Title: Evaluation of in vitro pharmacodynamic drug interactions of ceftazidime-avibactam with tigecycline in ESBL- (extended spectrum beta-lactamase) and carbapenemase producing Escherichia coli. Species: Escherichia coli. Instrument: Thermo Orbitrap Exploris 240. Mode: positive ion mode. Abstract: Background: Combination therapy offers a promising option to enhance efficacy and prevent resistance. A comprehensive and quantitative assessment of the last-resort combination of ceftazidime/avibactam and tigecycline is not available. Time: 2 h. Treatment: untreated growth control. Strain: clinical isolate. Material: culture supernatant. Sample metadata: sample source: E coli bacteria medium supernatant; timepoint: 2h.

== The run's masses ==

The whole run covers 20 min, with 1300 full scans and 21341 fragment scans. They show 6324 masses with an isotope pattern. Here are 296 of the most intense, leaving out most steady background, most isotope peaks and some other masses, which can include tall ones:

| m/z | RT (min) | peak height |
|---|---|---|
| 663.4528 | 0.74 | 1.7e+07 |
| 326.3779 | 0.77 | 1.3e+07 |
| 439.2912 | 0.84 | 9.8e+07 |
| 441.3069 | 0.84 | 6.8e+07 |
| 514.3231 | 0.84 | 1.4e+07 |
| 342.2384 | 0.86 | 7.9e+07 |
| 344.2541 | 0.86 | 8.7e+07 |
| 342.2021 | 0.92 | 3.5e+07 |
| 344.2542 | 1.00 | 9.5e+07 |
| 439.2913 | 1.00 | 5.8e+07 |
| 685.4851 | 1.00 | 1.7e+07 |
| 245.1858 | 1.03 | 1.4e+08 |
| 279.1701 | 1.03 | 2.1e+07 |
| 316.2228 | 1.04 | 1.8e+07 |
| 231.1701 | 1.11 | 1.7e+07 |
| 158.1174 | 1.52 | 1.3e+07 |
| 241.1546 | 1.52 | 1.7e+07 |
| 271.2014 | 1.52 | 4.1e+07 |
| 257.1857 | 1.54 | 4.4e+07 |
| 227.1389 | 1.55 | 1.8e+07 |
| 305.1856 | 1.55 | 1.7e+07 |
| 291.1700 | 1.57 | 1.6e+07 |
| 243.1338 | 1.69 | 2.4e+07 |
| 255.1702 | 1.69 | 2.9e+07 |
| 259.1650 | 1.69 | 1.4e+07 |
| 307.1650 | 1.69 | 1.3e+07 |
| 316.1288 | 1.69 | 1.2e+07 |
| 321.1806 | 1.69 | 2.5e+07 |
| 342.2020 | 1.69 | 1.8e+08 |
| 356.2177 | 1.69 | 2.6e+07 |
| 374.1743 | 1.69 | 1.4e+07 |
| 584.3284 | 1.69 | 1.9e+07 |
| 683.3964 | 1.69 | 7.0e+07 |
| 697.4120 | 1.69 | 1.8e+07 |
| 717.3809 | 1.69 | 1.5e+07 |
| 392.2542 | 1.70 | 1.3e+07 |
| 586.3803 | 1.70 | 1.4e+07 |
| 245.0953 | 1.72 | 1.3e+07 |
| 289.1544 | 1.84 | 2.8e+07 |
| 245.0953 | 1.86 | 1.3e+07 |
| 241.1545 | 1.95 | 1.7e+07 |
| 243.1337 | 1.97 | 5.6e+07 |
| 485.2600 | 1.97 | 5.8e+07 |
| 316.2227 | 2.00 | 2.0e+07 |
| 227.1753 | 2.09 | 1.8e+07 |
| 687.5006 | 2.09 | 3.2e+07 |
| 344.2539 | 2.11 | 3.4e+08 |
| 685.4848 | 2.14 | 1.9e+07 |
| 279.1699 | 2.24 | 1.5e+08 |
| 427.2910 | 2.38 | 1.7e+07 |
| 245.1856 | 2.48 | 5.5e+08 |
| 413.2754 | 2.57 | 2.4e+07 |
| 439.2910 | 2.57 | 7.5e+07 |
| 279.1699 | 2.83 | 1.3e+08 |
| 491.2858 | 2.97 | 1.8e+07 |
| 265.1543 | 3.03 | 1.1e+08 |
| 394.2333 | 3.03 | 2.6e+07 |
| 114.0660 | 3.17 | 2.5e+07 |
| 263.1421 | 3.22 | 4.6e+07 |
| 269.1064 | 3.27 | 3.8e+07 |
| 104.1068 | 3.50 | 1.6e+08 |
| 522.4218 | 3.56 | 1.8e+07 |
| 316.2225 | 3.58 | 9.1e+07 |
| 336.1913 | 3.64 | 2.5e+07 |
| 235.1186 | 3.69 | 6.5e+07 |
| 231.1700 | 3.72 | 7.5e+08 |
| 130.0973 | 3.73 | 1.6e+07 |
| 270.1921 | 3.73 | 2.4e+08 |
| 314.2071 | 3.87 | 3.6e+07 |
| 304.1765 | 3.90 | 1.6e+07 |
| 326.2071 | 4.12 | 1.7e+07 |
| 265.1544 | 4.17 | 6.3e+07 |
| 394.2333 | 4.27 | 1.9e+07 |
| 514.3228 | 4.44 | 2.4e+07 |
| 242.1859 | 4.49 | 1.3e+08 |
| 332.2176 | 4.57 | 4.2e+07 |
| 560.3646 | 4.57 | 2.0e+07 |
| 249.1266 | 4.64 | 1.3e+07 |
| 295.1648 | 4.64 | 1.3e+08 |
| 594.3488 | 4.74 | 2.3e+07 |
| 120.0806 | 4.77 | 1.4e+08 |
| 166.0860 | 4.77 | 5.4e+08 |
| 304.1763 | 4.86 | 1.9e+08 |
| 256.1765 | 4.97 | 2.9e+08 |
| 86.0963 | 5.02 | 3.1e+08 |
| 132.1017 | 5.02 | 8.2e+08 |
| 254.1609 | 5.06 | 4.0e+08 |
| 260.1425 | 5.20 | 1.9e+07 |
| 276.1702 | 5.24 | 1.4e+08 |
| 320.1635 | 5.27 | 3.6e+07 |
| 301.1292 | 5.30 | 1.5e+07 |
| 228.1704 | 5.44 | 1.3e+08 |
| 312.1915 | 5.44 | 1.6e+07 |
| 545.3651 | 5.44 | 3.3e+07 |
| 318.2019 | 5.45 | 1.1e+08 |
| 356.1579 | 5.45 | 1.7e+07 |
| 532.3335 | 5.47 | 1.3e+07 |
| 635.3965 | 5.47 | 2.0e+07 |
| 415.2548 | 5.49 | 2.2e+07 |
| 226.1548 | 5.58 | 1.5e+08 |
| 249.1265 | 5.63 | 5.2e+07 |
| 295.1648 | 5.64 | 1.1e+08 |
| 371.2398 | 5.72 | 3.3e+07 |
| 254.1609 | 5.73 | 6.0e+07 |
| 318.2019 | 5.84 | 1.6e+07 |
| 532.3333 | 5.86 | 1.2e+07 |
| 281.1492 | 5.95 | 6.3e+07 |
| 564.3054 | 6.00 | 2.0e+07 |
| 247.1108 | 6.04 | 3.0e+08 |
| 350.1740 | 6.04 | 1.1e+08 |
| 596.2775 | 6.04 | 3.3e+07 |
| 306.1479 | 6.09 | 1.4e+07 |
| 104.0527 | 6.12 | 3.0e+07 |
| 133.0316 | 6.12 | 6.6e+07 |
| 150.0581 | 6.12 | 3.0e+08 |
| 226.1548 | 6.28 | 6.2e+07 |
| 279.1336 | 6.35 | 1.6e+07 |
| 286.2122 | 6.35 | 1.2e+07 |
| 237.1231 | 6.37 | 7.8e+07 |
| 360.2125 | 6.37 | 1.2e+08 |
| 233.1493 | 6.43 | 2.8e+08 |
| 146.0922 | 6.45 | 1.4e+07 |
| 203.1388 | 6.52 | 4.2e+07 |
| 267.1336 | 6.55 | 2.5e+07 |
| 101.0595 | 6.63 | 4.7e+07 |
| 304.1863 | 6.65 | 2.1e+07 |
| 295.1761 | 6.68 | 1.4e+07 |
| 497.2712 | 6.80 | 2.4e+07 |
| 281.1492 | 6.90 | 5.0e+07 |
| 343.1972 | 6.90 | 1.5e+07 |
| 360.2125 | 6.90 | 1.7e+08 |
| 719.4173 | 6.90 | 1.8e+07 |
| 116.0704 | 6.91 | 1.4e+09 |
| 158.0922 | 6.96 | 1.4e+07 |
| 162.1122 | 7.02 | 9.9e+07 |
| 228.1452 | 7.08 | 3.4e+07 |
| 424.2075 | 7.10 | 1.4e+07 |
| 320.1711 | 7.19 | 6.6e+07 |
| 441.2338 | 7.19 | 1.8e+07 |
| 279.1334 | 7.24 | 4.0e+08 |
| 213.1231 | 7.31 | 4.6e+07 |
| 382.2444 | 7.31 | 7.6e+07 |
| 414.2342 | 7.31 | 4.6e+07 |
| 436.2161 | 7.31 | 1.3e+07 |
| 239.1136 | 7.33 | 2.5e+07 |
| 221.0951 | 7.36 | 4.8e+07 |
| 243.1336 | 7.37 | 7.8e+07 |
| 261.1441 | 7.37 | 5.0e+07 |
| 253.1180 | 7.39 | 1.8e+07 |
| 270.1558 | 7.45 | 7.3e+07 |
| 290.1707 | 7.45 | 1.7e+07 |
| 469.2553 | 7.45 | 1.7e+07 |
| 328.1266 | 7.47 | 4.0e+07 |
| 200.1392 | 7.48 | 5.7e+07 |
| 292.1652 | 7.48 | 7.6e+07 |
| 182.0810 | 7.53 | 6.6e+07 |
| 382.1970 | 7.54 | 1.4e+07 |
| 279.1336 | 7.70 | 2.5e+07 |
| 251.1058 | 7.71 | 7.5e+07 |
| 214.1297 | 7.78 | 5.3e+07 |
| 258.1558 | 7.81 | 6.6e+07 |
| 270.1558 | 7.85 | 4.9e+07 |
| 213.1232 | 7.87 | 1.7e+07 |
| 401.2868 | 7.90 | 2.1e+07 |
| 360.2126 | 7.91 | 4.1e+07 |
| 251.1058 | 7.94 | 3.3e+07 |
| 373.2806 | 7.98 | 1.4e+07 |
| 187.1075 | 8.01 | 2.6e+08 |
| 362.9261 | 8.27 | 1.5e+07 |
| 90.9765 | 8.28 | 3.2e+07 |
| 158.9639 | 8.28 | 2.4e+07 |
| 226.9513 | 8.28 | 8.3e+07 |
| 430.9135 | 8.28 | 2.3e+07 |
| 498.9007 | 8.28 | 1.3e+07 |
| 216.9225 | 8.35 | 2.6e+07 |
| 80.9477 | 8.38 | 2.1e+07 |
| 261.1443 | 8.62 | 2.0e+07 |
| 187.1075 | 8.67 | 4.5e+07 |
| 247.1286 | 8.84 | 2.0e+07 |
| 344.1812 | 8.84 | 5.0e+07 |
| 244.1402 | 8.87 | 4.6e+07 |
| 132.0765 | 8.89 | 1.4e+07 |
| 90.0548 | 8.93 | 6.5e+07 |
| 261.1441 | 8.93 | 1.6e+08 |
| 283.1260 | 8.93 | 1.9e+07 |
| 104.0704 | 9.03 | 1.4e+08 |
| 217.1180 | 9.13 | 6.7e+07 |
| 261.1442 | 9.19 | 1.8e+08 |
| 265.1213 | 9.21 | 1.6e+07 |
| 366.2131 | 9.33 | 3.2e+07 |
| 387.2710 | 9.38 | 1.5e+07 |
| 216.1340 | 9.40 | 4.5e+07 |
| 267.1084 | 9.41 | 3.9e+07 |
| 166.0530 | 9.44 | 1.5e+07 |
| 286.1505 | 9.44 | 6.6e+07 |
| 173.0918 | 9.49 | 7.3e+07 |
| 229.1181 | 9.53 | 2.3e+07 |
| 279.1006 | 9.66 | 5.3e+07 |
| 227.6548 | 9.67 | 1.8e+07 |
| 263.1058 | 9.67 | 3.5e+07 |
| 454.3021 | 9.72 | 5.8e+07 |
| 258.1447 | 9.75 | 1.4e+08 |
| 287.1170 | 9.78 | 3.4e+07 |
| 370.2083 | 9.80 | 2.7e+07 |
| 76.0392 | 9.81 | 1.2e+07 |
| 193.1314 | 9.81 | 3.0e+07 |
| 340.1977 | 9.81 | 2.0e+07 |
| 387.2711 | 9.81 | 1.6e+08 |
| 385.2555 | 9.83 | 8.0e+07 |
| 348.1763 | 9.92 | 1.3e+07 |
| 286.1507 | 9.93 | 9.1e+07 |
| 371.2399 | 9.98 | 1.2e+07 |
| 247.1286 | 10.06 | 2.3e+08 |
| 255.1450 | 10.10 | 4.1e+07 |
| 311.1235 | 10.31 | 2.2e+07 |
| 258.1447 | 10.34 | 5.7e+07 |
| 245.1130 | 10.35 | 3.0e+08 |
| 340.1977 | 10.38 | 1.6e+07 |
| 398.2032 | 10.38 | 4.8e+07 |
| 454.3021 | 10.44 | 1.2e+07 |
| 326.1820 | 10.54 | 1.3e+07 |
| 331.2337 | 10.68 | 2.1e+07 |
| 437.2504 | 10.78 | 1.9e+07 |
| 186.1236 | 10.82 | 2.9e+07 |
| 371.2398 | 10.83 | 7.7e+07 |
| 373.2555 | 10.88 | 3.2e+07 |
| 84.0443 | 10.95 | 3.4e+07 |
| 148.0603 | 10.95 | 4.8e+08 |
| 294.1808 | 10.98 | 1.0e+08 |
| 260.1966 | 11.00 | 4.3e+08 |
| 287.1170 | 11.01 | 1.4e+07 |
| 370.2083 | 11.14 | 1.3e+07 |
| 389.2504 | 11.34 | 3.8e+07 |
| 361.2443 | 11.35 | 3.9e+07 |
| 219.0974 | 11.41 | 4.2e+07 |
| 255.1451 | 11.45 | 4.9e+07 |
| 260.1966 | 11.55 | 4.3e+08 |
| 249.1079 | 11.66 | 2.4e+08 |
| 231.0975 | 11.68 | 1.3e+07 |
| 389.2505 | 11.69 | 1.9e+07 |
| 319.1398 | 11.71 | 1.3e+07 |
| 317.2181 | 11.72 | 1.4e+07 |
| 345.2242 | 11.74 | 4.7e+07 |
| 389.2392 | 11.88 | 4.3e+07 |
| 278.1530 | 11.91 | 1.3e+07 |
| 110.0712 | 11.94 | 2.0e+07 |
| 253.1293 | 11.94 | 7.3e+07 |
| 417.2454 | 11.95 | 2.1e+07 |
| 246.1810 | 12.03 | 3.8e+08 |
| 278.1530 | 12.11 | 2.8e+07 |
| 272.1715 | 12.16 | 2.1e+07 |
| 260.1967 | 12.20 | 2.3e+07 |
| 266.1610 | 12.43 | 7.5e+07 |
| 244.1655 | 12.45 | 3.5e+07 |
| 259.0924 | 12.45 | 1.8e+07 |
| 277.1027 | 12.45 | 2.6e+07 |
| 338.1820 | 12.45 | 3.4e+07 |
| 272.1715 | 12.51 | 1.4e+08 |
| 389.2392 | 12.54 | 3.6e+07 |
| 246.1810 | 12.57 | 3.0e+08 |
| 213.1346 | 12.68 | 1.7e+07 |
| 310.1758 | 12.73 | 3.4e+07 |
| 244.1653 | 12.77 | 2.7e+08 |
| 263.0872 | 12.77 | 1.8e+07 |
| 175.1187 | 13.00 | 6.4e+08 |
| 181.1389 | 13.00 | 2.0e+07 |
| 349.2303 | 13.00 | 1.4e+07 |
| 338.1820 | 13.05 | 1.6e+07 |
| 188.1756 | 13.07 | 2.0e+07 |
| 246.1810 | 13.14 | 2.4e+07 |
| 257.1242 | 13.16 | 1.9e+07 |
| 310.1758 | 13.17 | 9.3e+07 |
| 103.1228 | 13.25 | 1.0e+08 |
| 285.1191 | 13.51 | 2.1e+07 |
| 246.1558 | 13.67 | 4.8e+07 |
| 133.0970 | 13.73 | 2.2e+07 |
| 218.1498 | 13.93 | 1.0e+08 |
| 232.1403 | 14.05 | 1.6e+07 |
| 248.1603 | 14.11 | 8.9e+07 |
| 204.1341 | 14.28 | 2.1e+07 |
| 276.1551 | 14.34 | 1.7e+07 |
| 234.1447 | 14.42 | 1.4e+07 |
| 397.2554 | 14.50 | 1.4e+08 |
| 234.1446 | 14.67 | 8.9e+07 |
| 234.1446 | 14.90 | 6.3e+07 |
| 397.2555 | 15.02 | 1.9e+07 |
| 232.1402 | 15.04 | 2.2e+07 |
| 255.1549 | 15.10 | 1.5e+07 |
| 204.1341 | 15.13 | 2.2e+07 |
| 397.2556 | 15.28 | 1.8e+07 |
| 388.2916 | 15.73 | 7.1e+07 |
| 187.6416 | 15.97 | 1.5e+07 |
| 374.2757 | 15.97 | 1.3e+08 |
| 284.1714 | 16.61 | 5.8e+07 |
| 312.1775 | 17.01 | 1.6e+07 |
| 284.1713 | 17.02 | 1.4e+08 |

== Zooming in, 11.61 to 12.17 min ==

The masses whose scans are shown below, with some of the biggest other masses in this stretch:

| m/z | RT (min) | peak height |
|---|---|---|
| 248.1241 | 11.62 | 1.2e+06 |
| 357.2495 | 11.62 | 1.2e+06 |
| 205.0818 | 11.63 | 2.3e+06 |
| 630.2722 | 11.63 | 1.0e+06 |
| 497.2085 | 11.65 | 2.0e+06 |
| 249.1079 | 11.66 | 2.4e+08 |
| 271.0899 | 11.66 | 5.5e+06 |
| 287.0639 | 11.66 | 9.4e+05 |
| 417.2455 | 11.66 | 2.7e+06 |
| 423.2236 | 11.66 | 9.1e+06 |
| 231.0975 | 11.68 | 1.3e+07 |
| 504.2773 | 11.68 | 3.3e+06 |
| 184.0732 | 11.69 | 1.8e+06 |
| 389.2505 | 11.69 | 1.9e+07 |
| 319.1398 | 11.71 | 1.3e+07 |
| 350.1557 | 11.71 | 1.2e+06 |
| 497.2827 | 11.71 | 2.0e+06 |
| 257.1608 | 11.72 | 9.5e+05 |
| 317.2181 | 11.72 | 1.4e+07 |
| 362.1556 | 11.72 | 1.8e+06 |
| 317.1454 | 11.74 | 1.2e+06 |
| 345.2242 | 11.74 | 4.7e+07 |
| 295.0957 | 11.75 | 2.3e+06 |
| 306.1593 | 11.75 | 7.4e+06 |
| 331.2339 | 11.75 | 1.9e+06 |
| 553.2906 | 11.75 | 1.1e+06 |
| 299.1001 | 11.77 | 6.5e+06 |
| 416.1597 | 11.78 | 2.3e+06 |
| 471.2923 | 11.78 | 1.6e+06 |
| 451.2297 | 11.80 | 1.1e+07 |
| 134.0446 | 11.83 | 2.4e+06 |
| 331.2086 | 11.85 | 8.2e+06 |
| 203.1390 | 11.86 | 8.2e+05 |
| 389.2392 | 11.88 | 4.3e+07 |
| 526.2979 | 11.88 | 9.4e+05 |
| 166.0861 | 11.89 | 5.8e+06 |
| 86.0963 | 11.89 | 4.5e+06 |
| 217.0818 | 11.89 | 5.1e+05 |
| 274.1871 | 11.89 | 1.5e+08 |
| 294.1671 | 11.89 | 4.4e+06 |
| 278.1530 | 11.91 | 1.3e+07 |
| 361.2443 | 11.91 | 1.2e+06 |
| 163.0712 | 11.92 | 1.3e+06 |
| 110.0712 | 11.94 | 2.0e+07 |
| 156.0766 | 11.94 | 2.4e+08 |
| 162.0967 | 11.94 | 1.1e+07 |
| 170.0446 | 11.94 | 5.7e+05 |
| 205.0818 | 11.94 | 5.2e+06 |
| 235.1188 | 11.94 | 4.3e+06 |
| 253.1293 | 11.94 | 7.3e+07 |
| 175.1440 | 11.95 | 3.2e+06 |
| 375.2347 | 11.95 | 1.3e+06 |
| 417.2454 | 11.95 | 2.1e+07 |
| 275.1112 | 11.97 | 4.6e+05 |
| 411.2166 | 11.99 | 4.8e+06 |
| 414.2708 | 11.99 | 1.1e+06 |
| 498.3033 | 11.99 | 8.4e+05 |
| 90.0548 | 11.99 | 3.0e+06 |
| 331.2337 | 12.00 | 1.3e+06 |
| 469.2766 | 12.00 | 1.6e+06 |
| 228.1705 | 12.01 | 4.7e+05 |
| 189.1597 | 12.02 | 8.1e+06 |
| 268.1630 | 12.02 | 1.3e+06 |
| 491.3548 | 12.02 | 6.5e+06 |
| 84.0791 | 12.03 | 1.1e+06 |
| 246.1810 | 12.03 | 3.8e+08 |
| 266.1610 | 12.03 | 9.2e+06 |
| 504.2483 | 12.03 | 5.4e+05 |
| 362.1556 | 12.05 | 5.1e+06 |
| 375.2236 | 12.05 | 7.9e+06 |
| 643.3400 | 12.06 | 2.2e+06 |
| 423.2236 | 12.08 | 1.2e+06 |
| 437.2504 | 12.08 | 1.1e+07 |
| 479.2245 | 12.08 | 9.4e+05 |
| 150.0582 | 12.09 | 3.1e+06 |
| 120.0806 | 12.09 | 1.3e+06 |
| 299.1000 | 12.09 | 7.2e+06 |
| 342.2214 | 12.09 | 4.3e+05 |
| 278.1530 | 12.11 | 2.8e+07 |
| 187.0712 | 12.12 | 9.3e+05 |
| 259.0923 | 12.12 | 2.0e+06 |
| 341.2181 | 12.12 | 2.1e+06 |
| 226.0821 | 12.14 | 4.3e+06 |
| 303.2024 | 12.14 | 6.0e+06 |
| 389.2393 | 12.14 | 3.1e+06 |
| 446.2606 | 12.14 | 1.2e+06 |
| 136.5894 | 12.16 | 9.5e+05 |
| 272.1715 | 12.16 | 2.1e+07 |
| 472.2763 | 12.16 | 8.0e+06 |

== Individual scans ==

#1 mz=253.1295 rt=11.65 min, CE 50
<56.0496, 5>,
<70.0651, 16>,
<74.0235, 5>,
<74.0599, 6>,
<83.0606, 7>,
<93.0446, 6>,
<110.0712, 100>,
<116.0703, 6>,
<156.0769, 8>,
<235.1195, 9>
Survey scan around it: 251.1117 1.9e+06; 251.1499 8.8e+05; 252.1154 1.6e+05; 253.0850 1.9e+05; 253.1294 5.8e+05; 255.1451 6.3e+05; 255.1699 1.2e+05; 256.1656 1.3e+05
Ion C11H17N4O3+, likely [M+H]+ of C11H16N4O3; structure open. Likely class: Carboxylic acids and derivatives.
Peaks: m/z 56.0496 C3H6N+ (loss of C8H11N3O3); m/z 70.0651 C4H8N+ (loss of C7H9N3O3); m/z 74.0235 C2H4NO2+ (loss of C9H13N3O); m/z 74.0599 C3H8NO+ (loss of C8H9N3O2); m/z 83.0606 C4H7N2+ (loss of C7H10N2O3); m/z 93.0446 C5H5N2+ (loss of C6H12N2O3); m/z 110.0712 C5H8N3+ (loss of C6H9NO3); m/z 116.0703 C5H10NO2+ (loss of C6H7N3O); m/z 156.0769 C6H10N3O2+ (loss of C5H7NO); m/z 235.1195 C11H15N4O2+ (loss of H2O)
Structure candidates for C11H16N4O3 [M+H]+, most likely first: Histidylproline, NC(Cc1c[nH]cn1)C(=O)N1CCCC1C(=O)O: 21%; none of these: 79%

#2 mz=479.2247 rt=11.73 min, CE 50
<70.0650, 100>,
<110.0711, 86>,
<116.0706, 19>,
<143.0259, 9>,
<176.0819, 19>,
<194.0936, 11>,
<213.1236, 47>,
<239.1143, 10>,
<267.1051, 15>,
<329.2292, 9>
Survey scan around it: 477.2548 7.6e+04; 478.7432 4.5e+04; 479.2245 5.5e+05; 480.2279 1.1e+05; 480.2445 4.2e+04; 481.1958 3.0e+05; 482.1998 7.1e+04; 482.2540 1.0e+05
Ion C21H31N6O7+, likely [M+H]+ of C21H30N6O7; structure open.
Peaks: m/z 70.0650 C4H8N+; m/z 110.0711 C5H8N3+; m/z 116.0706 C5H10NO2+; m/z 176.0819 C9H10N3O+; m/z 194.0936 C11H14O3+•; m/z 213.1236 C10H17N2O3+; m/z 239.1143 C10H15N4O3+; m/z 267.1051 C6H15N6O6+

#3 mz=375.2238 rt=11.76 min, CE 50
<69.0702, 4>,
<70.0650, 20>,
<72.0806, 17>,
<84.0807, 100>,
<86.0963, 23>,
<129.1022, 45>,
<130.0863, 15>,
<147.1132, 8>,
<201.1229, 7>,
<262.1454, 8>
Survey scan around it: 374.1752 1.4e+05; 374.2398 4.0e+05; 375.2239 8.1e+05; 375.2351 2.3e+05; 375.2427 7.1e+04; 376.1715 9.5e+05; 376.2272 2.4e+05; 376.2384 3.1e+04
Ion C16H31N4O6+, likely [M+H]+ of C16H30N4O6; structure open.
Peaks: m/z 70.0650 C4H8N+; m/z 72.0806 C4H10N+; m/z 84.0807 C5H10N+; m/z 86.0963 C5H12N+; m/z 129.1022 C6H13N2O+; m/z 130.0863 C6H12NO2+; m/z 147.1132 C6H15N2O2+; m/z 201.1229 C9H17N2O3+ (loss of C7H14N2O3)
Structure candidates for C16H30N4O6 [M+H]+, most likely first: isoleucylaspartyllysine, CCC(C)C(N)C(=O)NC(CC(=O)O)C(=O)NC(CCCCN)C(=O)O: 24%; leucylaspartyllysine, CC(C)CC(N)C(=O)NC(CC(=O)O)C(=O)NC(CCCCN)C(=O)O: 7%; none of these: 69%

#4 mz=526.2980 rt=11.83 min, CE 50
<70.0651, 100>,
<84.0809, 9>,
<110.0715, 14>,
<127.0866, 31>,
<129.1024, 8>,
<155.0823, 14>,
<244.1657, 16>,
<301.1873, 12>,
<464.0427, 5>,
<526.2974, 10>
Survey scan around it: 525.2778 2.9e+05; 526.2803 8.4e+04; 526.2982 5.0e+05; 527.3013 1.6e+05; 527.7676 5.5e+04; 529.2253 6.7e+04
Ion C23H40N7O7+, likely [M+H]+ of C23H39N7O7; structure open. Likely class: Polypeptides.
Peaks: m/z 70.0651 C4H8N+; m/z 84.0809 C5H10N+; m/z 110.0715 C5H8N3+; m/z 127.0866 C6H11N2O+; m/z 129.1024 C6H13N2O+; m/z 155.0823 C7H11N2O2+; m/z 244.1657 C11H22N3O3+; m/z 301.1873 C13H25N4O4+; m/z 526.2974 C23H40N7O7+ (precursor)
Structure candidates for C23H39N7O7 [M+H]+, most likely first: CC(NC(=O)C1CCCN1C(=O)CN)C(=O)NCC(=O)N1CCCC1C(=O)NC(CCCCN)C(=O)O (in silico): 12%; none of these: 88%

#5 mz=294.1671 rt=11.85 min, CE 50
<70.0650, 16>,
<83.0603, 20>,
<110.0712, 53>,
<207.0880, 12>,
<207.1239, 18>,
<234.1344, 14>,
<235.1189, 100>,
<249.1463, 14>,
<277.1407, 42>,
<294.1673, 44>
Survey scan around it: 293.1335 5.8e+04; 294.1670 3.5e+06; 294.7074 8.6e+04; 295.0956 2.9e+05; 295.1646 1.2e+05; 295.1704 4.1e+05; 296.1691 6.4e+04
Ion C12H20N7O2+, likely [M+H]+ of C12H19N7O2; structure open. Likely class: Carboxylic acids and derivatives.
Peaks: m/z 70.0650 C4H8N+; m/z 83.0603 C4H7N2+; m/z 110.0712 C5H8N3+ (loss of C7H12N4O2); m/z 207.0880 C9H11N4O2+ (loss of C3H9N3); m/z 207.1239 C10H15N4O+ (loss of C2H5N3O); m/z 234.1344 C11H16N5O+ (loss of CH4N2O); m/z 235.1189 C11H15N4O2+ (loss of CH5N3); m/z 249.1463 C11H17N6O+ (loss of CH3NO); m/z 277.1407 C12H17N6O2+ (loss of NH3); m/z 294.1673 C12H20N7O2+ (precursor)

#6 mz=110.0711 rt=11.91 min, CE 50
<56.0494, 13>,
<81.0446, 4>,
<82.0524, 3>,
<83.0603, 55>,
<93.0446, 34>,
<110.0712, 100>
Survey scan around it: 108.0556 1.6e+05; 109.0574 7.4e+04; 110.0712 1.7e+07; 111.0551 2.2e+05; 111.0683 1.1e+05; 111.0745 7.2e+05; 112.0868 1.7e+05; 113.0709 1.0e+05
This mass peaks at the same time as that of scan 1, which has this ion among its fragments, so it may be a piece formed before the scan. Without that clue: The ion is C5H8N3+. May be an in-source fragment.
Peaks: m/z 56.0494 C3H6N+ (loss of C2H2N2); m/z 81.0446 C4H5N2+ (loss of CH3N); m/z 83.0603 C4H7N2+ (loss of HCN); m/z 93.0446 C5H5N2+ (loss of NH3); m/z 110.0712 C5H8N3+ (precursor)

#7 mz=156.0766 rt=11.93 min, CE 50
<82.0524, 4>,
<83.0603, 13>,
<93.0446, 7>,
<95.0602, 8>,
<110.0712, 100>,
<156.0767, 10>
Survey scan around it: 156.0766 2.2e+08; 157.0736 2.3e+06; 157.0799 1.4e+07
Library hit: histidine; C6H9N3O2; [M+H]+; NC(Cc1cnc[nH]1)C(=O)O. (Carboxylic acids and derivatives).
Peaks: m/z 83.0603 C4H7N2+ (loss of C2H3NO2); m/z 93.0446 C5H5N2+ (loss of CH5NO2); m/z 95.0602 C5H7N2+ (loss of CH3NO2); m/z 110.0712 C5H8N3+ histidine immonium; m/z 156.0767 C6H10N3O2+ (precursor)

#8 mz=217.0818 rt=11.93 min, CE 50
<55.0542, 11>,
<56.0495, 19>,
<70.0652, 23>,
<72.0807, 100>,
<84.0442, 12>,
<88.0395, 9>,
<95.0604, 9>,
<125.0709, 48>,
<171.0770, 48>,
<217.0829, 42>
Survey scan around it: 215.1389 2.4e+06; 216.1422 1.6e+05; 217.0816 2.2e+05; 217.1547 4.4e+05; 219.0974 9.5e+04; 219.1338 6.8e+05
The ion is C8H13N2O5+. Likely class: Carboxylic acids and derivatives. May be an in-source fragment.
Peaks: m/z 55.0542 C4H7+ (loss of C4H6N2O5); m/z 56.0495 C3H6N+ (loss of C5H7NO5); m/z 70.0652 C4H8N+ (loss of C4H5NO5); m/z 72.0807 C4H10N+ (loss of C4H3NO5); m/z 84.0442 C4H6NO+ (loss of C4H7NO4); m/z 88.0395 C3H6NO2+ (loss of C5H7NO3); m/z 95.0604 C5H7N2+ (loss of C3H6O5); m/z 125.0709 C6H9N2O+ (loss of C2H4O4); m/z 171.0770 C7H11N2O3+ (loss of CH2O2); m/z 217.0829 C8H13N2O5+ (precursor)

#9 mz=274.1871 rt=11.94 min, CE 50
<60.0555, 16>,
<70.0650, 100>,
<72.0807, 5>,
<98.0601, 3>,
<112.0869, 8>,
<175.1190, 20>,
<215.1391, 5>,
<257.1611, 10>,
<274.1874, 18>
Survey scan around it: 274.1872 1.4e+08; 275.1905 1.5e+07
The ion is C11H24N5O3+. Likely class: Carboxylic acids and derivatives.
Peaks: m/z 70.0650 C4H8N+; m/z 72.0807 C4H10N+; m/z 112.0869 C5H10N3+ (loss of C6H14N2O3); m/z 175.1190 C6H15N4O2+ (loss of C5H9NO); m/z 215.1391 C10H19N2O3+ (loss of CH5N3); m/z 257.1611 C11H21N4O3+ (loss of NH3); m/z 274.1874 C11H24N5O3+ (precursor)

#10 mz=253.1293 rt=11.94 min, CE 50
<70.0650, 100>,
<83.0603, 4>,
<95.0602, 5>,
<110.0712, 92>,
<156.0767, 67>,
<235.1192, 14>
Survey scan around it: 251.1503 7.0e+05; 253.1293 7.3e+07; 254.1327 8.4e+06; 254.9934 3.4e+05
The ion is C11H17N4O3+. Likely class: Carboxylic acids and derivatives.
Peaks: m/z 70.0650 C4H8N+ (loss of C7H9N3O3); m/z 83.0603 C4H7N2+ (loss of C7H10N2O3); m/z 95.0602 C5H7N2+ (loss of C6H10N2O3); m/z 110.0712 C5H8N3+ (loss of C6H9NO3); m/z 156.0767 C6H10N3O2+ (loss of C5H7NO); m/z 235.1192 C11H15N4O2+ (loss of H2O)

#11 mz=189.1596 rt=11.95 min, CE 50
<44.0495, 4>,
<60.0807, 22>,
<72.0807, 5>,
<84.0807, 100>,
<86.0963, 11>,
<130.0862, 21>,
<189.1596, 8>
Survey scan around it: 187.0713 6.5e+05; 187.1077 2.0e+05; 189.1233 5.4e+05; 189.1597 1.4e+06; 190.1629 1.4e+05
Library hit: Nepsilon,nepsilon,nepsilon-trimethyllysine; C9H20N2O2; [M+H]+; C[N+](C)(C)CCCCC(N)C(=O)[O-]. (Carboxylic acids and derivatives).
Peaks: m/z 60.0807 C3H10N+ protonated trimethylamine; m/z 84.0807 C5H10N+ (loss of C4H11NO2); m/z 86.0963 C5H12N+ (loss of C4H9NO2); m/z 130.0862 C6H12NO2+ (loss of C3H9N); m/z 189.1596 C9H21N2O2+ (precursor)

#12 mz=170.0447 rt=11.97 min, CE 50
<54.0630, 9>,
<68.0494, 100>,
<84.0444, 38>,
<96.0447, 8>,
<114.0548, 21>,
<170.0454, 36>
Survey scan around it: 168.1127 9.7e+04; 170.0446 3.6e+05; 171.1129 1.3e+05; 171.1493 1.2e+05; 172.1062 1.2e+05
The ion is C7H8NO4+. May be an in-source fragment.
Peaks: m/z 68.0494 C4H6N+ (loss of C3H2O4); m/z 84.0444 C4H6NO+ (loss of C3H2O3); m/z 96.0447 C5H6NO+ (loss of C2H2O3); m/z 114.0548 C5H8NO2+ (loss of C2O2); m/z 170.0454 C7H8NO4+ (precursor)

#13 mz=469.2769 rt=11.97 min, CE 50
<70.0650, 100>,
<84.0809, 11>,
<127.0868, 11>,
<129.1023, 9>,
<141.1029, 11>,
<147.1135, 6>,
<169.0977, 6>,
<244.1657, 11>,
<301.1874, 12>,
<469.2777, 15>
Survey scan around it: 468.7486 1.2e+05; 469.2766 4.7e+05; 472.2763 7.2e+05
Ion C21H37N6O6+, likely [M+H]+ of C21H36N6O6; structure open. Likely class: Polypeptides.
Peaks: m/z 70.0650 C4H8N+; m/z 84.0809 C5H10N+; m/z 127.0868 C6H11N2O+; m/z 129.1023 C6H13N2O+; m/z 141.1029 C7H13N2O+; m/z 147.1135 C6H15N2O2+; m/z 169.0977 C8H13N2O2+; m/z 244.1657 C11H22N3O3+; m/z 301.1874 C13H25N4O4+ (loss of C8H12N2O2); m/z 469.2777 C21H37N6O6+ (precursor)
Structure candidates for C21H36N6O6 [M+H]+, most likely first: CC(NC(=O)C1CCCN1)C(=O)NCC(=O)N1CCCC1C(=O)NC(CCCCN)C(=O)O (in silico): 22%; none of these: 78%

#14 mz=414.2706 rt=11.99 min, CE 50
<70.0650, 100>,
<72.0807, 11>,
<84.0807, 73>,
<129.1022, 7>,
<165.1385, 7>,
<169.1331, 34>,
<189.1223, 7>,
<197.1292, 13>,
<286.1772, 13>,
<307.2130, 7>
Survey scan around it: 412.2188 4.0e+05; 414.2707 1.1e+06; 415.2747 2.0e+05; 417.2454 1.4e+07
Ion C19H36N5O5+, likely [M+H]+ of C19H35N5O5; structure open. Likely class: Polypeptides.
Peaks: m/z 70.0650 C4H8N+; m/z 72.0807 C4H10N+; m/z 84.0807 C5H10N+; m/z 129.1022 C6H13N2O+; m/z 165.1385 C10H17N2+; m/z 169.1331 C9H17N2O+; m/z 197.1292 C10H17N2O2+; m/z 307.2130 C16H27N4O2+ (loss of C3H9NO3)
Structure candidates for C19H35N5O5 [M+H]+, most likely first: CC(NC(=O)C(NC(=O)C1CCCN1C(=O)C(N)CCCCN)C(C)C)C(=O)O (in silico): 20%; none of these: 80%

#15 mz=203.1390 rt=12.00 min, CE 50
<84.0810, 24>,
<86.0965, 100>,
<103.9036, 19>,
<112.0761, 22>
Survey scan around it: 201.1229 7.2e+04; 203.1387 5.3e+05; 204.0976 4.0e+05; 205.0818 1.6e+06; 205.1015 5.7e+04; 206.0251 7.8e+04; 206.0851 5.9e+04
The ion is C9H19N2O3+.
Peaks: m/z 84.0810 C5H10N+ (loss of C4H9NO3); m/z 86.0965 C5H12N+ (loss of C4H7NO3); m/z 112.0761 C6H10NO+ (loss of C3H9NO2)
Structure candidates for C9H18N2O3 [M+H]+, most likely first: Leu-ala, CC(C)CC(N)C(=O)NC(C)C(=O)O: 13%; Ala-Leu, CC(C)CC(NC(=O)C(C)N)C(=O)O: 4%; Ala-Ile, CCC(C)C(NC(=O)C(C)N)C(=O)O: 4%; none of these: 79%

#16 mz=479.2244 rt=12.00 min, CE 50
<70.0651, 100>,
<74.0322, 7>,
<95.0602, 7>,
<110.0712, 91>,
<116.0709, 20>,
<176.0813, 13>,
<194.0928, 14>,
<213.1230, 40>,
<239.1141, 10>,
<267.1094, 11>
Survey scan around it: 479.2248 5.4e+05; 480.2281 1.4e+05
Ion C21H31N6O7+, likely [M+H]+ of C21H30N6O7; structure open. Likely class: Polypeptides.
Peaks: m/z 70.0651 C4H8N+; m/z 95.0602 C5H7N2+; m/z 110.0712 C5H8N3+; m/z 116.0709 C5H10NO2+; m/z 176.0813 C9H10N3O+; m/z 194.0928 C9H12N3O2+; m/z 213.1230 C10H17N2O3+; m/z 239.1141 C10H15N4O3+; m/z 267.1094 C11H15N4O4+

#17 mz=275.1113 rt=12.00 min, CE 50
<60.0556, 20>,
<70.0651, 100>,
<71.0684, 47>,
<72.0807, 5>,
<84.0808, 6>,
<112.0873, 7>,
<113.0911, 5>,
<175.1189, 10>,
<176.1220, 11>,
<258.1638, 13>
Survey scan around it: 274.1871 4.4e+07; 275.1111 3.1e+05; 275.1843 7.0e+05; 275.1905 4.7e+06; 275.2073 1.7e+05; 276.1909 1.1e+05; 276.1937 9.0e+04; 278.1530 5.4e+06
This mass peaks at the same time as that of scan 1, and the two masses fit one molecule, C11H16N4O3, as [M+H]+ there and [M+Na]+ here. [M+Na]+ of C11H16N4O3; probably Pro-His, O=C(O)C(Cc1cnc[nH]1)NC(=O)C1CCCN1 or a near isomer. Likely class: Carboxylic acids and derivatives. Another ion of the same compound would help confirm this. The spectrum may be mixed.
Peaks: m/z 70.0651 C4H8N+; m/z 72.0807 C4H10N+; m/z 84.0808 C5H10N+ (loss of C6H6N3NaO3); m/z 112.0873 C5H10N3+ (loss of C6H6NNaO3)

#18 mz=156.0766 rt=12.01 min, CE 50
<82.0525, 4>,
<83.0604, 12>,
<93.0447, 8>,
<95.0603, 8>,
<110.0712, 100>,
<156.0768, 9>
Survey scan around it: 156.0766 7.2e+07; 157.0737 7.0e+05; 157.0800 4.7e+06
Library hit: histidine; C6H9N3O2; [M+H]+; NC(Cc1cnc[nH]1)C(=O)O. Class: Carboxylic acids and derivatives.
Peaks: m/z 83.0604 C4H7N2+ (loss of C2H3NO2); m/z 93.0447 C5H5N2+ (loss of CH5NO2); m/z 95.0603 C5H7N2+ (loss of CH3NO2); m/z 110.0712 C5H8N3+ histidine immonium; m/z 156.0768 C6H10N3O2+ (precursor)

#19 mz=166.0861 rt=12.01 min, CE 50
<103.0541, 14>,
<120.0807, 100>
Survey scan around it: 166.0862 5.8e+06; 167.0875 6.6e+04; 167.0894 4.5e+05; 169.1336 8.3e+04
Phenylalanine, C9H11NO2, [M+H]+, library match (level 2). SMILES NC(Cc1ccccc1)C(=O)O. Belongs to Organic acids and derivatives > Carboxylic acids and derivatives.
Peaks: m/z 103.0541 C8H7+ (loss of CH5NO2); m/z 120.0807 C8H10N+ (loss of CH2O2)

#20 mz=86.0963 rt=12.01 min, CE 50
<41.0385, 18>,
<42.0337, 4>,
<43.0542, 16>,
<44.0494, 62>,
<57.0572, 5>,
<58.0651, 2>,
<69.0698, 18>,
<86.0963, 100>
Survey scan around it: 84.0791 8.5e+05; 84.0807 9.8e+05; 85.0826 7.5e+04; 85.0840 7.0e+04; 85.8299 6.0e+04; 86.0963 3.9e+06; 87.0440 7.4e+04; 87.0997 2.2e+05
The ion is C5H12N+. May be an in-source fragment.
Peaks: m/z 41.0385 C3H5+ (loss of C2H7N); m/z 42.0337 C2H4N+ (loss of C3H8); m/z 43.0542 C3H7+ (loss of C2H5N); m/z 44.0494 C2H6N+ (loss of C3H6); m/z 69.0698 C5H9+ (loss of NH3); m/z 86.0963 C5H12N+ (precursor)

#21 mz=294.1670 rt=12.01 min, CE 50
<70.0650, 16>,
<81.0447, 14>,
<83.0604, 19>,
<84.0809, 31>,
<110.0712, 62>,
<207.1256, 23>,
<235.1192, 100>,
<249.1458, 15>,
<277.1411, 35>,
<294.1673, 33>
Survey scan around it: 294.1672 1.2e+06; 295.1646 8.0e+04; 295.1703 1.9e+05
Ion C12H20N7O2+, likely [M+H]+ of C12H19N7O2; structure open. Likely class: Carboxylic acids and derivatives.
Peaks: m/z 70.0650 C4H8N+; m/z 81.0447 C4H5N2+; m/z 83.0604 C4H7N2+; m/z 84.0809 C5H10N+; m/z 110.0712 C5H8N3+ (loss of C7H12N4O2); m/z 235.1192 C11H15N4O2+ (loss of CH5N3); m/z 249.1458 C11H17N6O+ (loss of CH3NO); m/z 277.1411 C12H17N6O2+ (loss of NH3); m/z 294.1673 C12H20N7O2+ (precursor)

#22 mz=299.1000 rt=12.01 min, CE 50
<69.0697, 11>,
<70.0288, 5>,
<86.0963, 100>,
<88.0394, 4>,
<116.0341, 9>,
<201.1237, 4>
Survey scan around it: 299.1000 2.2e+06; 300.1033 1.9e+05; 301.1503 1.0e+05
Ion C9H20N2O7P+, likely [M+H]+ of C9H19N2O7P; structure open. Likely class: Carboxylic acids and derivatives.
Peaks: m/z 69.0697 C5H9+; m/z 70.0288 C3H4NO+; m/z 86.0963 C5H12N+; m/z 116.0341 C4H6NO3+ (loss of C5H14NO4P)
Structure candidates for C9H19N2O7P [M+H]+, most likely first: CCC(C)C(N)C(=O)NC(COP(=O)(O)O)C(=O)O (in silico): 19%; CC(C)CC(N)C(=O)NC(COP(=O)(O)O)C(=O)O (in silico): 4%; none of these: 77%

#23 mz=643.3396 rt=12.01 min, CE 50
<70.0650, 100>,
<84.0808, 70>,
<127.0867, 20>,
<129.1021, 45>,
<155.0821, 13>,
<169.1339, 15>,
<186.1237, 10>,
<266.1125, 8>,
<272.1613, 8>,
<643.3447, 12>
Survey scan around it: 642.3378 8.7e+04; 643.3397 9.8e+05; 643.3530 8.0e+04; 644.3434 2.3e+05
Ion C27H47N8O10+, likely [M+H]+ of C27H46N8O10; structure open. Likely class: Polypeptides.
Peaks: m/z 70.0650 C4H8N+; m/z 84.0808 C5H10N+; m/z 127.0867 C6H11N2O+; m/z 129.1021 C6H13N2O+; m/z 155.0821 C7H11N2O2+; m/z 169.1339 C9H17N2O+; m/z 186.1237 C8H16N3O2+; m/z 266.1125 C12H16N3O4+; m/z 643.3447 C27H47N8O10+ (precursor)

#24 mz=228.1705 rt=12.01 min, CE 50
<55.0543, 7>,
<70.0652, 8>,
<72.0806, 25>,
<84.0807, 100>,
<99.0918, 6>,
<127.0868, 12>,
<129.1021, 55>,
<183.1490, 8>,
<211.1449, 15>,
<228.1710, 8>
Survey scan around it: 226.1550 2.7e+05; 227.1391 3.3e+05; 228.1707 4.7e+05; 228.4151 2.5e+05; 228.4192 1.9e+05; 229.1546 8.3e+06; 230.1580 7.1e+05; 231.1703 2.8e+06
The ion is C11H22N3O2+. Likely class: Carboxylic acids and derivatives.
Peaks: m/z 55.0543 C4H7+ (loss of C7H15N3O2); m/z 70.0652 C4H8N+ (loss of C7H14N2O2); m/z 72.0806 C4H10N+ (loss of C7H12N2O2); m/z 84.0807 C5H10N+ (loss of C6H12N2O2); m/z 99.0918 C5H11N2+ (loss of C6H11NO2); m/z 127.0868 C6H11N2O+ (loss of C5H11NO); m/z 129.1021 C6H13N2O+ (loss of C5H9NO); m/z 183.1490 C10H19N2O+ (loss of CH3NO); m/z 211.1449 C11H19N2O2+ (loss of NH3); m/z 228.1710 C11H22N3O2+ (precursor)

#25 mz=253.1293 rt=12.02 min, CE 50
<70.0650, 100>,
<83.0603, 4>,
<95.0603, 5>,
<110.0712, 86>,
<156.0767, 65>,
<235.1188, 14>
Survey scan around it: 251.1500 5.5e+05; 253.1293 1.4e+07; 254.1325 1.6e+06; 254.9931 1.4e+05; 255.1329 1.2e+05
Elutes with scan 17, and the two masses fit one molecule, C11H16N4O3, as [M+Na]+ there and [M+H]+ here. That would make the ion C11H17N4O3+.
Peaks: m/z 70.0650 C4H8N+ (loss of C7H9N3O3); m/z 95.0603 C5H7N2+ (loss of C6H10N2O3); m/z 110.0712 C5H8N3+ (loss of C6H9NO3); m/z 156.0767 C6H10N3O2+ (loss of C5H7NO); m/z 235.1188 C11H15N4O2+ (loss of H2O)

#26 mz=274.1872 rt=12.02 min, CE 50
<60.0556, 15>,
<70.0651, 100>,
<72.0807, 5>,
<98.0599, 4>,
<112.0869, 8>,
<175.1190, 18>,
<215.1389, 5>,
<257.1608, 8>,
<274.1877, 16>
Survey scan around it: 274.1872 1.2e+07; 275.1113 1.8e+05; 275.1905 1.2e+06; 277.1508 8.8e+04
The ion is C11H24N5O3+. Likely class: Carboxylic acids and derivatives.
Peaks: m/z 70.0651 C4H8N+; m/z 72.0807 C4H10N+; m/z 112.0869 C5H10N3+ (loss of C6H14N2O3); m/z 175.1190 C6H15N4O2+ (loss of C5H9NO); m/z 215.1389 C10H19N2O3+ (loss of CH5N3); m/z 257.1608 C11H21N4O3+ (loss of NH3); m/z 274.1877 C11H24N5O3+ (precursor)

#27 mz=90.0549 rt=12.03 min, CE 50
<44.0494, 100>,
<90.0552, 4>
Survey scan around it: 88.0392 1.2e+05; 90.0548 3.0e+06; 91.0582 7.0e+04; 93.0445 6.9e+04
The ion is C3H8NO2+.
Peaks: m/z 44.0494 C2H6N+ (loss of CH2O2); m/z 90.0552 C3H8NO2+ (precursor)

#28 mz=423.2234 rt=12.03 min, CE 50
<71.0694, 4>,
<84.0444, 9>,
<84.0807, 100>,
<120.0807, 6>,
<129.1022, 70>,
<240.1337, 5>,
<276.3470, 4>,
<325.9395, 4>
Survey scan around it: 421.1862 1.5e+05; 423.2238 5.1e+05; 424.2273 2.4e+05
Ion C20H31N4O6+, likely [M+H]+ of C20H30N4O6; structure open.
Peaks: m/z 84.0444 C4H6NO+; m/z 84.0807 C5H10N+; m/z 120.0807 C8H10N+; m/z 129.1022 C6H13N2O+; m/z 240.1337 C11H18N3O3+ (loss of C9H13NO3)
Structure candidates for C20H30N4O6 [M+H]+, most likely first: Glu-Lys-Phe, NCCCCC(NC(=O)C(N)CCC(=O)O)C(=O)NC(Cc1ccccc1)C(=O)O: 45%; Lys-Glu-Phe, NCCCCC(N)C(=O)NC(CCC(=O)O)C(=O)NC(Cc1ccccc1)C(=O)O: 4%; none of these: 51%

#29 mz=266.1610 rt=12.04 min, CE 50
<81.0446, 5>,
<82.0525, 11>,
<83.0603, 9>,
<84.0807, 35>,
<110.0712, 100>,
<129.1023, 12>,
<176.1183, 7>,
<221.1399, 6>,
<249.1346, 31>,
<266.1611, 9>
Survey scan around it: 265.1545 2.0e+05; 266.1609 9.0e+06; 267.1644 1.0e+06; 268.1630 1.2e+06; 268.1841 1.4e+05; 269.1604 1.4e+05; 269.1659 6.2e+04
The ion is C12H20N5O2+. Likely class: Carboxylic acids and derivatives.
Peaks: m/z 81.0446 C4H5N2+ (loss of C8H15N3O2); m/z 83.0603 C4H7N2+ (loss of C8H13N3O2); m/z 84.0807 C5H10N+ (loss of C7H10N4O2); m/z 110.0712 C5H8N3+ (loss of C7H12N2O2); m/z 129.1023 C6H13N2O+ (loss of C6H7N3O); m/z 176.1183 C10H14N3+ (loss of C2H6N2O2); m/z 249.1346 C12H17N4O2+ (loss of NH3); m/z 266.1611 C12H20N5O2+ (precursor)

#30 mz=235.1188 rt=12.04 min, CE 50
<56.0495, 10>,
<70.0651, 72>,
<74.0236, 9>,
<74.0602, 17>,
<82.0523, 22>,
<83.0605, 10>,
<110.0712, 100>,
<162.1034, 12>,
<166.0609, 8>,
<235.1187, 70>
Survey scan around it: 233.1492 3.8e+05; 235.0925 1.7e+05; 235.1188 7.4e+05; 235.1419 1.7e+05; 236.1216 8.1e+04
This mass peaks at the same time as that of scan 1, and the two masses fit one molecule, C11H16N4O3, as [M+H]+ there and [M+H-H2O]+ here. From this scan alone: C11H14N4O2, [M+H]+: Cyclo(his-pro) or an isomer (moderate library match). O=C1NC(Cc2cnc[nH]2)C(=O)N2CCCC12. (Organic acids and derivatives > Carboxylic acids and derivatives).
Peaks: m/z 56.0495 C3H6N+ (loss of C8H9N3O2); m/z 70.0651 C4H8N+ (loss of C7H7N3O2); m/z 83.0605 C4H7N2+ (loss of C7H8N2O2); m/z 110.0712 C5H8N3+ (loss of C6H7NO2); m/z 166.0609 C7H8N3O2+ (loss of C4H7N); m/z 235.1187 C11H15N4O2+ (precursor)

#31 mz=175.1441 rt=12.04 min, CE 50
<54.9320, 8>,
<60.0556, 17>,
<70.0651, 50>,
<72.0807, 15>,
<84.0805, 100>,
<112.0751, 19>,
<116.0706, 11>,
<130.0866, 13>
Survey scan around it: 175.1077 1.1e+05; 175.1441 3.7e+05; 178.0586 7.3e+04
The ion is C8H19N2O2+. Likely class: Carboxylic acids and derivatives.
Peaks: m/z 70.0651 C4H8N+ (loss of C4H11NO2); m/z 72.0807 C4H10N+ (loss of C4H9NO2); m/z 84.0805 C5H10N+ (loss of C3H9NO2); m/z 112.0751 C6H10NO+; m/z 116.0706 C5H10NO2+ (loss of C3H9N); m/z 130.0866 C6H12NO2+ (loss of C2H7N)

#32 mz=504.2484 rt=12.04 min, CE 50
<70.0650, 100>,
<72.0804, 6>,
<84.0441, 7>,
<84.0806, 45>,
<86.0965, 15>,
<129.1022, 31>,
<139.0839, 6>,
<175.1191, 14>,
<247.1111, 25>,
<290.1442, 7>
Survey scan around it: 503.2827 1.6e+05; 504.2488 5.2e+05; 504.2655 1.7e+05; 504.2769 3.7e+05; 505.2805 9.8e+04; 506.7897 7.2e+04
Ion C21H38N5O7S+, likely [M+H]+ of C21H37N5O7S; structure open. Likely class: Polypeptides.
Peaks: m/z 70.0650 C4H8N+; m/z 72.0804 C4H10N+; m/z 84.0441 C4H6NO+; m/z 84.0806 C5H10N+; m/z 86.0965 C5H12N+; m/z 129.1022 C6H13N2O+; m/z 175.1191 C6H15N4O2+

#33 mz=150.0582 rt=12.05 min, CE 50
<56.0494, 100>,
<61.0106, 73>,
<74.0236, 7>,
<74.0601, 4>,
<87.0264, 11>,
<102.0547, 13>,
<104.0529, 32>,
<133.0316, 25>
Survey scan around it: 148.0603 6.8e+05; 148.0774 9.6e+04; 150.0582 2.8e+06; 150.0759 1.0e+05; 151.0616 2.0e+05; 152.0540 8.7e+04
Neutral formula C5H11NO2S ([M+H]+); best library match Methionine, SMILES CSCCC(N)C(=O)O. Compound class: Organic acids and derivatives / Carboxylic acids and derivatives.
Peaks: m/z 56.0494 C3H6N+ (loss of C2H6O2S); m/z 61.0106 C2H5S+ (loss of C3H7NO2); m/z 74.0236 C2H4NO2+ (loss of C3H8S); m/z 74.0601 C3H8NO+ (loss of C2H4OS); m/z 87.0264 C4H7S+ (loss of CH5NO2); m/z 102.0547 C4H8NO2+ (loss of CH4S); m/z 104.0529 C4H10NS+ (loss of CH2O2); m/z 133.0316 C5H9O2S+ (loss of NH3)

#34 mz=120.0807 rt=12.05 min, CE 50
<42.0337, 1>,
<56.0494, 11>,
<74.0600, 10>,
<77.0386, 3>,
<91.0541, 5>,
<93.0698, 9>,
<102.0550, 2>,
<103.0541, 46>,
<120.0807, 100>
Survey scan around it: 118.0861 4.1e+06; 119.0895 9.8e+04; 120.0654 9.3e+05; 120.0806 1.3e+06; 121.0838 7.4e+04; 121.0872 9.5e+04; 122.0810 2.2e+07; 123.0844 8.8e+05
The ion is C8H10N+. May be an in-source fragment.
Peaks: m/z 56.0494 C3H6N+ (loss of C5H4); m/z 77.0386 C6H5+ (loss of C2H5N); m/z 91.0541 C7H7+ (loss of CH3N); m/z 93.0698 C7H9+ (loss of HCN); m/z 103.0541 C8H7+ (loss of NH3); m/z 120.0807 C8H10N+ (precursor)

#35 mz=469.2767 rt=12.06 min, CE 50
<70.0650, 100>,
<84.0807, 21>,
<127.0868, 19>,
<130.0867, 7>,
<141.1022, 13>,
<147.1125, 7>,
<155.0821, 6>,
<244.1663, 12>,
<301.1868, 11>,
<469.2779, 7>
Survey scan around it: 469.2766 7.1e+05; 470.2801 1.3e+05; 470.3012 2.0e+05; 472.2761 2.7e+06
Ion C21H37N6O6+, likely [M+H]+ of C21H36N6O6; structure open. Likely class: Polypeptides.
Peaks: m/z 70.0650 C4H8N+; m/z 84.0807 C5H10N+; m/z 127.0868 C6H11N2O+; m/z 130.0867 C6H12NO2+; m/z 141.1022 C7H13N2O+; m/z 147.1125 C6H15N2O2+; m/z 155.0821 C7H11N2O2+; m/z 244.1663 C11H22N3O3+; m/z 301.1868 C13H25N4O4+ (loss of C8H12N2O2); m/z 469.2779 C21H37N6O6+ (precursor)
Structure candidates for C21H36N6O6 [M+H]+, most likely first: CC(NC(=O)C1CCCN1)C(=O)NCC(=O)N1CCCC1C(=O)NC(CCCCN)C(=O)O (in silico): 22%; none of these: 78%

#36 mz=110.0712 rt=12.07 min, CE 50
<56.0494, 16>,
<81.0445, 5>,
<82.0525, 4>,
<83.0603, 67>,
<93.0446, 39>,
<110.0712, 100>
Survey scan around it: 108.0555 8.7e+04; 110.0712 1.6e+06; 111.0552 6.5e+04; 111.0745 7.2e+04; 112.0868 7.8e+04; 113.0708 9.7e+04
Appears at about the same time as scan 7, whose fragments include this mass, so it may be a piece formed before the scan. Without that clue: The ion is C5H8N3+. May be an in-source fragment.
Peaks: m/z 56.0494 C3H6N+ (loss of C2H2N2); m/z 81.0445 C4H5N2+ (loss of CH3N); m/z 83.0603 C4H7N2+ (loss of HCN); m/z 93.0446 C5H5N2+ (loss of NH3); m/z 110.0712 C5H8N3+ (precursor)

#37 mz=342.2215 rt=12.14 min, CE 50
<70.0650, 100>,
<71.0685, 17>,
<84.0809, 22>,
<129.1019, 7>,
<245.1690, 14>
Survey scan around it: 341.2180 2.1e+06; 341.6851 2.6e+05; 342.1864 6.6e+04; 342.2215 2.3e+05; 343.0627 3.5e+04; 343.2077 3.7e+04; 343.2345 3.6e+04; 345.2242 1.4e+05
Tentatively prolylprolyllysine, NCCCCC(NC(=O)C1CCCN1C(=O)C1CCCN1)C(=O)O or a related isomer (C16H28N4O4, [M+H]+). What was isolated is the M+1 isotope of that ion.

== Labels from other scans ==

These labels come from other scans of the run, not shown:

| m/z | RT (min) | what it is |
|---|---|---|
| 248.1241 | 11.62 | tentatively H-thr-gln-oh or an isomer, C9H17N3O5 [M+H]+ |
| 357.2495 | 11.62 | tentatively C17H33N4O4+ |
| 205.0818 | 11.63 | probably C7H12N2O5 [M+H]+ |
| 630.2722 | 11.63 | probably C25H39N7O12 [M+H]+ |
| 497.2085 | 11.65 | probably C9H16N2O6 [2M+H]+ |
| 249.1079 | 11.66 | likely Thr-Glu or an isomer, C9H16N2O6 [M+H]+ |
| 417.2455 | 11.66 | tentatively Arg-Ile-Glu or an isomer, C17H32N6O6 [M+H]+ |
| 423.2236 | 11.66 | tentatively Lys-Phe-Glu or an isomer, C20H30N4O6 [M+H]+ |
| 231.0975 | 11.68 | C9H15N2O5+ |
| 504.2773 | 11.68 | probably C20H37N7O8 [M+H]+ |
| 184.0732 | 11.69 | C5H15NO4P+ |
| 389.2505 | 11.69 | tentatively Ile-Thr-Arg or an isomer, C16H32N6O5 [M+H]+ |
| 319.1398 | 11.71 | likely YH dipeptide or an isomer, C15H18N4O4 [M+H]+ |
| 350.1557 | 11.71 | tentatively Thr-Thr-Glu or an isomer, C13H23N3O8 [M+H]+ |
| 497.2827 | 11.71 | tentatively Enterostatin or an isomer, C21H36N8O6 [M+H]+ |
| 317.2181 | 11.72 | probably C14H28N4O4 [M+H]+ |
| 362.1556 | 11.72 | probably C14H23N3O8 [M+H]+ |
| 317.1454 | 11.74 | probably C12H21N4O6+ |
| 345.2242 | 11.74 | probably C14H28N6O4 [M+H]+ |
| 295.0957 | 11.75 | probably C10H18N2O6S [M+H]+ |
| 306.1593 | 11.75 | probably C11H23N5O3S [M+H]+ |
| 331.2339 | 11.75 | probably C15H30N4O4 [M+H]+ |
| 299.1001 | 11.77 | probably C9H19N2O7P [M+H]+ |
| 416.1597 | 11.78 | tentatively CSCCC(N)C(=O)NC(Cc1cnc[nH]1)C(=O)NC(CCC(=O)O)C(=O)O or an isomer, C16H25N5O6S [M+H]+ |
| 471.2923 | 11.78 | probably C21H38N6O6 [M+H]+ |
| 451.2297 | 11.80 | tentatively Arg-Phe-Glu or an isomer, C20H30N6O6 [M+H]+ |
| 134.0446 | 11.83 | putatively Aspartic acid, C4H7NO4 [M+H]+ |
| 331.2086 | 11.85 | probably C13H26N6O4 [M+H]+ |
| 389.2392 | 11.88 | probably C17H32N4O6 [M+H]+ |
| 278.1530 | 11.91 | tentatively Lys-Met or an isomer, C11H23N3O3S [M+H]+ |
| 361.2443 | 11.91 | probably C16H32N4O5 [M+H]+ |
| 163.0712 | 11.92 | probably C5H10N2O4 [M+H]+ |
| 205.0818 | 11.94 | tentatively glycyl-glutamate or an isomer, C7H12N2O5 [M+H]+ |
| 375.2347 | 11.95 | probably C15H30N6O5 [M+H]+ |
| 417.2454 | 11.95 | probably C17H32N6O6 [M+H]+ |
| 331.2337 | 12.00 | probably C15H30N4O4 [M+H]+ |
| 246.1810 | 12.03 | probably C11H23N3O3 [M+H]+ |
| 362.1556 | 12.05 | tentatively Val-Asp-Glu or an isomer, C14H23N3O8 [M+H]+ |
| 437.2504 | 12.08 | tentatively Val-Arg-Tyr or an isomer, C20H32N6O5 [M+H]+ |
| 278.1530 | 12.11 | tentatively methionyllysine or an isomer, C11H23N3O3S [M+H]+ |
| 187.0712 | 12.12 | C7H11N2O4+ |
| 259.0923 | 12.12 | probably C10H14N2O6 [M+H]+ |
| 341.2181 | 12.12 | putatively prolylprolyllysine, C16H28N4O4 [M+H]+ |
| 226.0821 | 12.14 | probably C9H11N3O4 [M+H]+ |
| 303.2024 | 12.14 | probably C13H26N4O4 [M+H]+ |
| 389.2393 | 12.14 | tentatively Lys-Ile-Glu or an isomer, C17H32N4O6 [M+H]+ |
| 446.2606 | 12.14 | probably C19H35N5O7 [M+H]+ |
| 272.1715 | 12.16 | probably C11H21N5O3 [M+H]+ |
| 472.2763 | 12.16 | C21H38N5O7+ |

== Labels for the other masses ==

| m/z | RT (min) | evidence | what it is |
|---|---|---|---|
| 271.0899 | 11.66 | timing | probably [M+Na]+ of the molecule that gives 249.1079 (likely Thr-Glu or an isomer) |
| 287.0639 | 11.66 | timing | probably [M+K]+ of the molecule that gives 249.1079 (likely Thr-Glu or an isomer) |
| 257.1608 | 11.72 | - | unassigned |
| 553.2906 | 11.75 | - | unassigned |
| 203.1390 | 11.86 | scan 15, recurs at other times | C9H19N2O3+ (perhaps background, or a peak's tail) |
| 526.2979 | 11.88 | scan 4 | probably C23H39N7O7 [M+H]+ |
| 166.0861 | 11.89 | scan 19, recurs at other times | putatively Phenylalanine, C9H11NO2 [M+H]+ (perhaps background, or a peak's tail) |
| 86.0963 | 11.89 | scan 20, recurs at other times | C5H12N+ (perhaps background, or a peak's tail) |
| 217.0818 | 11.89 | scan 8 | C8H13N2O5+ |
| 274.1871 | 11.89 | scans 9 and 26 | C11H24N5O3+ |
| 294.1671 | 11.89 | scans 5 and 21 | probably C12H19N7O2 [M+H]+ |
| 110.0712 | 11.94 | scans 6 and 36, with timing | C5H8N3+, probably an in-source fragment of the molecule that gives 156.0766 (putatively histidine) |
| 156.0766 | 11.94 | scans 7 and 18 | putatively histidine, C6H9N3O2 [M+H]+ |
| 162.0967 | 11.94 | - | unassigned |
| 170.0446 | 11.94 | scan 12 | C7H8NO4+ |
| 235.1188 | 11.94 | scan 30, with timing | tentatively Cyclo(his-pro) or an isomer, C11H14N4O2 [M+H]+, though it may just be an in-source fragment of the molecule that gives 294.1671 (C12H19N7O2) |
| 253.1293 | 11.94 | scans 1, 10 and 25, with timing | probably [M+H]+ of the molecule that gives 275.1112 (likely Pro-His or an isomer) |
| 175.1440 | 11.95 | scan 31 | C8H19N2O2+ |
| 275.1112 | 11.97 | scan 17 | likely Pro-His or an isomer, C11H16N4O3 [M+Na]+ (the spectrum may be mixed) |
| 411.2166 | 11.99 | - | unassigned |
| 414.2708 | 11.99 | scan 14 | probably C19H35N5O5 [M+H]+ |
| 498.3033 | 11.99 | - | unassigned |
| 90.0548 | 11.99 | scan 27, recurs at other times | C3H8NO2+ (perhaps background, or a peak's tail) |
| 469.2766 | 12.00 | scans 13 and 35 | probably C21H36N6O6 [M+H]+ |
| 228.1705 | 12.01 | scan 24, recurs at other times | C11H22N3O2+ (perhaps background, or a peak's tail) |
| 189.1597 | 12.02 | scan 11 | putatively Nepsilon,nepsilon,nepsilon-trimethyllysine, C9H20N2O2 [M+H]+ |
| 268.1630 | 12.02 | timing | probably [M+Na]+ of the molecule that gives 246.1810 (C11H23N3O3) |
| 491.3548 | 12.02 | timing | probably [2M+H]+ of the molecule that gives 246.1810 (C11H23N3O3) |
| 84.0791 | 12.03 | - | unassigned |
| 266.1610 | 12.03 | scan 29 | C12H20N5O2+ |
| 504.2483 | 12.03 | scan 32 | probably C21H37N5O7S [M+H]+ |
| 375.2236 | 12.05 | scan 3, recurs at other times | probably C16H30N4O6 [M+H]+ (perhaps background, or a peak's tail) |
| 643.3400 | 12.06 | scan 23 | probably C27H46N8O10 [M+H]+ |
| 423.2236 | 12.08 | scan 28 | probably C20H30N4O6 [M+H]+ |
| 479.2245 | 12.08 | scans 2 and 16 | probably C21H30N6O7 [M+H]+ |
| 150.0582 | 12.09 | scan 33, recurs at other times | putatively Methionine, C5H11NO2S [M+H]+ (perhaps background, or a peak's tail) |
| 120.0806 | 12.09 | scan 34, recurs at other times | C8H10N+ (perhaps background, or a peak's tail) |
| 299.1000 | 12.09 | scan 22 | probably C9H19N2O7P [M+H]+ |
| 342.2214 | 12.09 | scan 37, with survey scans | probably an isotope peak of 341.2181 |
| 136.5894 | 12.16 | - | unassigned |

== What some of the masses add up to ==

- At 11.66 min, 3 masses probably come from one molecule, likely Thr-Glu or an isomer (C9H16N2O6): 249.1079 [M+H]+, 271.0899 [M+Na]+ and 287.0639 [M+K]+.
- At 11.94 min, 2 masses probably come from one molecule, putatively histidine (C6H9N3O2): 156.0766 [M+H]+ and 110.0712 fragment.
- At 11.97 min, 2 masses probably come from one molecule, likely Pro-His or an isomer (C11H16N4O3): 275.1112 [M+Na]+ and 253.1293 [M+H]+.
- At 12.03 min, 3 masses probably come from one molecule, C11H23N3O3: 246.1810 [M+H]+, 268.1630 [M+Na]+ and 491.3548 [2M+H]+.